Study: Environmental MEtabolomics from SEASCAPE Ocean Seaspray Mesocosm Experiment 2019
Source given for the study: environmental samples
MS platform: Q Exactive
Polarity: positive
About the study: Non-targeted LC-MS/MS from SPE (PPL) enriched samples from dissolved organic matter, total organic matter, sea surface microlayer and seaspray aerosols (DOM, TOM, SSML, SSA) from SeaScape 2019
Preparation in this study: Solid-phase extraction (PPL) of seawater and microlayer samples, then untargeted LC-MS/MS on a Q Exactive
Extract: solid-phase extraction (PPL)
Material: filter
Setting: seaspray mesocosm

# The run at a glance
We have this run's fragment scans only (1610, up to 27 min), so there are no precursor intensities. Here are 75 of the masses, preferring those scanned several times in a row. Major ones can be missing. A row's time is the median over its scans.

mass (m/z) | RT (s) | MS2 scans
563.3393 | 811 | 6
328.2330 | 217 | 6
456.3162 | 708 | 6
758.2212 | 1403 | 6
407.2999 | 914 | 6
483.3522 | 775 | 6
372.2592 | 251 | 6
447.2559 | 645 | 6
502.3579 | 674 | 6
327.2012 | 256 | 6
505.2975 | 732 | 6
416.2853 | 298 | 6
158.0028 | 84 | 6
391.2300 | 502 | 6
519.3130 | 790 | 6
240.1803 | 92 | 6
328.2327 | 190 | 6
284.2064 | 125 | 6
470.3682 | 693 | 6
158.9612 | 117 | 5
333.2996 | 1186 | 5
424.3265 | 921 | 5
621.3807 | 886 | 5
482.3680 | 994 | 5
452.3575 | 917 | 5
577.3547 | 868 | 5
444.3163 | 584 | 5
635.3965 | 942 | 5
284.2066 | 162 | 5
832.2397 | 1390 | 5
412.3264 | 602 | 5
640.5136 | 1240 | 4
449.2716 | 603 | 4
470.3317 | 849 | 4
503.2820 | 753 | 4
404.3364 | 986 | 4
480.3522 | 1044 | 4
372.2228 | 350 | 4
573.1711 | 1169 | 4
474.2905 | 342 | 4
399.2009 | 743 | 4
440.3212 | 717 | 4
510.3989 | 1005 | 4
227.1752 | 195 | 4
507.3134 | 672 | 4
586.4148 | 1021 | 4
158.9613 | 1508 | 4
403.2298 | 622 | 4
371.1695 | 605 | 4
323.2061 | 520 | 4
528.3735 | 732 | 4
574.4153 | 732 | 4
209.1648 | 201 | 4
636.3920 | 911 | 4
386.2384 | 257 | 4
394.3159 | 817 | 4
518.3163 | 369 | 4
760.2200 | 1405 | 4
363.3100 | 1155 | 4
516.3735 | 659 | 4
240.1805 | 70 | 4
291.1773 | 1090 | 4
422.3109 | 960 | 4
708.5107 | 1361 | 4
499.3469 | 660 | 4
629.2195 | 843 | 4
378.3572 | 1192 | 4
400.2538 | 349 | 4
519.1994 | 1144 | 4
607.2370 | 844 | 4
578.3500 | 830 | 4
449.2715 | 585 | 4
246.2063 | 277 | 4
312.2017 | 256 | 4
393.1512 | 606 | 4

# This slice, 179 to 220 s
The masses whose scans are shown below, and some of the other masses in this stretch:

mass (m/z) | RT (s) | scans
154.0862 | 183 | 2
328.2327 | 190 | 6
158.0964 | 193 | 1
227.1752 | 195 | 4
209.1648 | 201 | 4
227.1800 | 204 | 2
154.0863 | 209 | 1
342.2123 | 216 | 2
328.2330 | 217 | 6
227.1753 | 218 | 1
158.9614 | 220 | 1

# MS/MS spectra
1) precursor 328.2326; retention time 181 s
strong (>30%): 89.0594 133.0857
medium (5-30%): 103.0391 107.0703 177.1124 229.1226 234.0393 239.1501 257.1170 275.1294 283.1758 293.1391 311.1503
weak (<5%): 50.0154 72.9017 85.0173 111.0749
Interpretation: Likely formula C14H30O7 ([M+NH4]+, ion C14H34NO7+). Likely class: Organooxygen compounds.
Peak assignments:
- 177.1124 C8H17O4+
- 133.0857 C6H13O3+
- 107.0703 C4H11O3+
- 103.0391 C4H7O3+
- 89.0594 C4H9O2+
Candidates for C14H30O7 [M+NH4]+, with the chance of each:
- 0.48 CCOCCOCCOCCOCCOCCOCCO
- 0.03 CCC(O)COCCOCCOCCOCCOCCO
- 0.49 not listed

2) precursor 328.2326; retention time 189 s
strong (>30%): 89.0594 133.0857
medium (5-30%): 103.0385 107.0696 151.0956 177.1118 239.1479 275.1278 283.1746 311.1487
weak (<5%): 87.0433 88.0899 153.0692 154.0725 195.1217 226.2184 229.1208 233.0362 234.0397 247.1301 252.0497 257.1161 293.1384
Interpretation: Likely formula C14H30O7 ([M+NH4]+, ion C14H34NO7+). Likely class: Organooxygen compounds.
Peak assignments:
- 283.1746 C12H27O7+ (C2H7N lost)
- 239.1479 C10H23O6+ (C4H11NO lost)
- 177.1118 C8H17O4+
- 151.0956 C6H15O4+ (C8H19NO3 lost)
- 133.0857 C6H13O3+
- 107.0696 C4H11O3+
- 103.0385 C4H7O3+
- 89.0594 C4H9O2+
Candidates for C14H30O7 [M+NH4]+, with the chance of each:
- 0.48 CCOCCOCCOCCOCCOCCOCCO
- 0.03 CCC(O)COCCOCCOCCOCCOCCO
- 0.49 not listed

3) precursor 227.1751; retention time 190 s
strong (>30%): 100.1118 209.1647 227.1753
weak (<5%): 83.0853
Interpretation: Composition C12H23N2O2+; not identified further.
Peak assignments:
- 227.1753 C12H23N2O2+ precursor
- 209.1647 C12H21N2O+ (H2O lost)
- 100.1118 C6H14N+ (C6H9NO2 lost)

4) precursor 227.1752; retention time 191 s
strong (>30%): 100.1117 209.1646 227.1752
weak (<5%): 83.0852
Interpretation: Composition C12H23N2O2+; not identified further.
Peak assignments:
- 227.1752 C12H23N2O2+ precursor
- 209.1646 C12H21N2O+ (H2O lost)
- 100.1117 C6H14N+ (C6H9NO2 lost)

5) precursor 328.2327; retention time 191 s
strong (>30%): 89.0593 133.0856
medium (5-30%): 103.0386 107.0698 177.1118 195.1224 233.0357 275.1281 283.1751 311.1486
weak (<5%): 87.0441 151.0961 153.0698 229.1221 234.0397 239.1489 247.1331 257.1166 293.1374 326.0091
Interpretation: Likely formula C14H30O7 ([M+NH4]+, ion C14H34NO7+). Likely class: Organooxygen compounds.
Peak assignments:
- 283.1751 C12H27O7+ (C2H7N lost)
- 239.1489 C10H23O6+ (C4H11NO lost)
- 195.1224 C8H19O5+ (C6H15NO2 lost)
- 177.1118 C8H17O4+
- 151.0961 C6H15O4+ (C8H19NO3 lost)
- 133.0856 C6H13O3+
- 107.0698 C4H11O3+
- 103.0386 C4H7O3+
- 89.0593 C4H9O2+
Candidates for C14H30O7 [M+NH4]+, with the chance of each:
- 0.48 CCOCCOCCOCCOCCOCCOCCO
- 0.03 CCC(O)COCCOCCOCCOCCOCCO
- 0.49 not listed

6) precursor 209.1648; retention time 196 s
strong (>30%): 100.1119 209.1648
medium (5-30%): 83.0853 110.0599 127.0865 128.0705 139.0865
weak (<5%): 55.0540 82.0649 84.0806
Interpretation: Composition C12H21N2O+; not identified further.
Peak assignments:
- 209.1648 C12H21N2O+ precursor
- 139.0865 C7H11N2O+ (C5H10 lost)
- 127.0865 C6H11N2O+ (C6H10 lost)
- 110.0599 C6H8NO+ (C6H13N lost)
- 100.1119 C6H14N+ (C6H7NO lost)
- 83.0853 C6H11+ (C6H10N2O lost)
- 82.0649 C5H8N+ (C7H13NO lost)

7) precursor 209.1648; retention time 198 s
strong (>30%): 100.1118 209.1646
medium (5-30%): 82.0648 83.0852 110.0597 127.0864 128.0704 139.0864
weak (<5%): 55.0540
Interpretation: Composition C12H21N2O+; not identified further.
Peak assignments:
- 209.1646 C12H21N2O+ precursor
- 139.0864 C7H11N2O+ (C5H10 lost)
- 127.0864 C6H11N2O+ (C6H10 lost)
- 110.0597 C6H8NO+ (C6H13N lost)
- 100.1118 C6H14N+ (C6H7NO lost)
- 83.0852 C6H11+ (C6H10N2O lost)
- 82.0648 C5H8N+ (C7H13NO lost)

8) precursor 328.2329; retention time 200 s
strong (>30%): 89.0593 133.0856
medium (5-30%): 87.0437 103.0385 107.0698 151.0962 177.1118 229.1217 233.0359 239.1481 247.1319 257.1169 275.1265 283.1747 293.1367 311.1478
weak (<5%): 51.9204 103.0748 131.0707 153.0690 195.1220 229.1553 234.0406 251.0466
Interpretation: Likely formula C14H30O7 ([M+NH4]+, ion C14H34NO7+). Likely class: Organooxygen compounds.
Peak assignments:
- 283.1747 C12H27O7+ (C2H7N lost)
- 239.1481 C10H23O6+ (C4H11NO lost)
- 195.1220 C8H19O5+ (C6H15NO2 lost)
- 177.1118 C8H17O4+
- 151.0962 C6H15O4+ (C8H19NO3 lost)
- 133.0856 C6H13O3+
- 107.0698 C4H11O3+
- 103.0385 C4H7O3+
- 89.0593 C4H9O2+
- 87.0437 C4H7O2+
Candidates for C14H30O7 [M+NH4]+, with the chance of each:
- 0.48 CCOCCOCCOCCOCCOCCOCCO
- 0.03 CCC(O)COCCOCCOCCOCCOCCO
- 0.49 not listed

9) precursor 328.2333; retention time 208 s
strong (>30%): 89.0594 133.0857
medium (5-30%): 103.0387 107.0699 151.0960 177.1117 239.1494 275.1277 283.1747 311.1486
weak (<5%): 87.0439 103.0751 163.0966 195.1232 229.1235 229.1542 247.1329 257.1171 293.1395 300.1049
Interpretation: Likely formula C14H30O7 ([M+NH4]+, ion C14H34NO7+). Likely class: Organooxygen compounds.
Peak assignments:
- 283.1747 C12H27O7+ (C2H7N lost)
- 239.1494 C10H23O6+ (C4H11NO lost)
- 177.1117 C8H17O4+
- 151.0960 C6H15O4+ (C8H19NO3 lost)
- 133.0857 C6H13O3+
- 107.0699 C4H11O3+
- 103.0387 C4H7O3+
- 89.0594 C4H9O2+
- 87.0439 C4H7O2+
Candidates for C14H30O7 [M+NH4]+, with the chance of each:
- 0.48 CCOCCOCCOCCOCCOCCOCCO
- 0.03 CCC(O)COCCOCCOCCOCCOCCO
- 0.49 not listed

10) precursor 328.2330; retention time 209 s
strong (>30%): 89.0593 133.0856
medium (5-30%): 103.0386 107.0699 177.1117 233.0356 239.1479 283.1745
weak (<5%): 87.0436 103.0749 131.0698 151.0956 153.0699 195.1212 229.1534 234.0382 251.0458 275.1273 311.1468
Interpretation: Likely formula C14H30O7 ([M+NH4]+, ion C14H34NO7+).
Peak assignments:
- 283.1745 C12H27O7+ (C2H7N lost)
- 239.1479 C10H23O6+ (C4H11NO lost)
- 177.1117 C8H17O4+
- 151.0956 C6H15O4+ (C8H19NO3 lost)
- 133.0856 C6H13O3+
- 131.0698 C6H11O3+
- 107.0699 C4H11O3+
- 103.0386 C4H7O3+
- 89.0593 C4H9O2+
- 87.0436 C4H7O2+
Candidates for C14H30O7 [M+NH4]+, with the chance of each:
- 0.48 CCOCCOCCOCCOCCOCCOCCO
- 0.03 CCC(O)COCCOCCOCCOCCOCCO
- 0.49 not listed

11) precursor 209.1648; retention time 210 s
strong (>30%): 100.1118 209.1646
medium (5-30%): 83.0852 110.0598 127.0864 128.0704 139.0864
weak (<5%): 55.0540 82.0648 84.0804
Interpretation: Composition C12H21N2O+; not identified further.
Peak assignments:
- 209.1646 C12H21N2O+ precursor
- 139.0864 C7H11N2O+ (C5H10 lost)
- 127.0864 C6H11N2O+ (C6H10 lost)
- 110.0598 C6H8NO+ (C6H13N lost)
- 100.1118 C6H14N+ (C6H7NO lost)
- 83.0852 C6H11+ (C6H10N2O lost)
- 82.0648 C5H8N+ (C7H13NO lost)

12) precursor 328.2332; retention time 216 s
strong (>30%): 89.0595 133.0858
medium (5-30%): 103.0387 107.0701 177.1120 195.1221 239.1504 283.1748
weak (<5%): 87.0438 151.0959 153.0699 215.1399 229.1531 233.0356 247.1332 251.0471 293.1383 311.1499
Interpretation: Likely formula C14H30O7 ([M+NH4]+, ion C14H34NO7+). Likely class: Organooxygen compounds.
Peak assignments:
- 283.1748 C12H27O7+ (C2H7N lost)
- 195.1221 C8H19O5+ (C6H15NO2 lost)
- 177.1120 C8H17O4+
- 151.0959 C6H15O4+ (C8H19NO3 lost)
- 133.0858 C6H13O3+
- 107.0701 C4H11O3+
- 103.0387 C4H7O3+
- 89.0595 C4H9O2+
Candidates for C14H30O7 [M+NH4]+, with the chance of each:
- 0.48 CCOCCOCCOCCOCCOCCOCCO
- 0.03 CCC(O)COCCOCCOCCOCCOCCO
- 0.49 not listed

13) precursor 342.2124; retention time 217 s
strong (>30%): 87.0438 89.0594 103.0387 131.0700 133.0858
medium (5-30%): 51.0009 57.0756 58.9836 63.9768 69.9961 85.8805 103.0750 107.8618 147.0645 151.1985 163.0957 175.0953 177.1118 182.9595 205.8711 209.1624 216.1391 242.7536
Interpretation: Likely formula C14H28O8 ([M+NH4]+, ion C14H32NO8+).
Peak assignments:
- 177.1118 C8H17O4+ (C6H15NO4 lost)
- 175.0953 C8H15O4+
- 163.0957 C7H15O4+ (C7H17NO4 lost)
- 147.0645 C6H11O4+
- 133.0858 C6H13O3+
- 131.0700 C6H11O3+
- 103.0750 C5H11O2+
- 103.0387 C4H7O3+
- 89.0594 C4H9O2+
- 87.0438 C4H7O2+
Candidates for C14H28O8 [M+NH4]+, with the chance of each:
- 0.50 CCOC(=O)COCCOCCOCCOCCOCCO
- 0.50 not listed

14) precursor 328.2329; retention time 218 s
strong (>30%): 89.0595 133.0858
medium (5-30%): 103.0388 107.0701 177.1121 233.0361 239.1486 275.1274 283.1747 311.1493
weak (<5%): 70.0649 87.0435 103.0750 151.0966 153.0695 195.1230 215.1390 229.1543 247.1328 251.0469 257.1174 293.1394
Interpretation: Likely formula C14H30O7 ([M+NH4]+, ion C14H34NO7+). Likely class: Organooxygen compounds.
Peak assignments:
- 283.1747 C12H27O7+ (C2H7N lost)
- 239.1486 C10H23O6+ (C4H11NO lost)
- 195.1230 C8H19O5+ (C6H15NO2 lost)
- 177.1121 C8H17O4+
- 151.0966 C6H15O4+ (C8H19NO3 lost)
- 133.0858 C6H13O3+
- 107.0701 C4H11O3+
- 103.0388 C4H7O3+
- 89.0595 C4H9O2+
Candidates for C14H30O7 [M+NH4]+, with the chance of each:
- 0.48 CCOCCOCCOCCOCCOCCOCCO
- 0.03 CCC(O)COCCOCCOCCOCCOCCO
- 0.49 not listed

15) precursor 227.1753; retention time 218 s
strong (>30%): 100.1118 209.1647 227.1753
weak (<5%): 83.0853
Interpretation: Composition C12H23N2O2+; not identified further.
Peak assignments:
- 227.1753 C12H23N2O2+ precursor
- 209.1647 C12H21N2O+ (H2O lost)
- 100.1118 C6H14N+ (C6H9NO2 lost)

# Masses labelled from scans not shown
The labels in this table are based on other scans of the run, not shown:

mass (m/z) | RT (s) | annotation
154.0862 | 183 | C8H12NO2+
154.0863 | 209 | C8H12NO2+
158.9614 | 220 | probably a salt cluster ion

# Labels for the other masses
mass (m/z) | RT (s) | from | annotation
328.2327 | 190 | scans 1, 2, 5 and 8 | probably C14H30O7 [M+NH4]+, in a PEG-type series, so probably a contaminant
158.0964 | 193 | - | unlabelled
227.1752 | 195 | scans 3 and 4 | C12H23N2O2+
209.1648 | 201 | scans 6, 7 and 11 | C12H21N2O+
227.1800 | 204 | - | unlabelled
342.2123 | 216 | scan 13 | probably C14H28O8 [M+NH4]+, in a PEG-type series, so probably a contaminant
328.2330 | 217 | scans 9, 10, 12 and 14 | probably C14H30O7 [M+NH4]+, in a PEG-type series, so probably a contaminant
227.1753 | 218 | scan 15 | C12H23N2O2+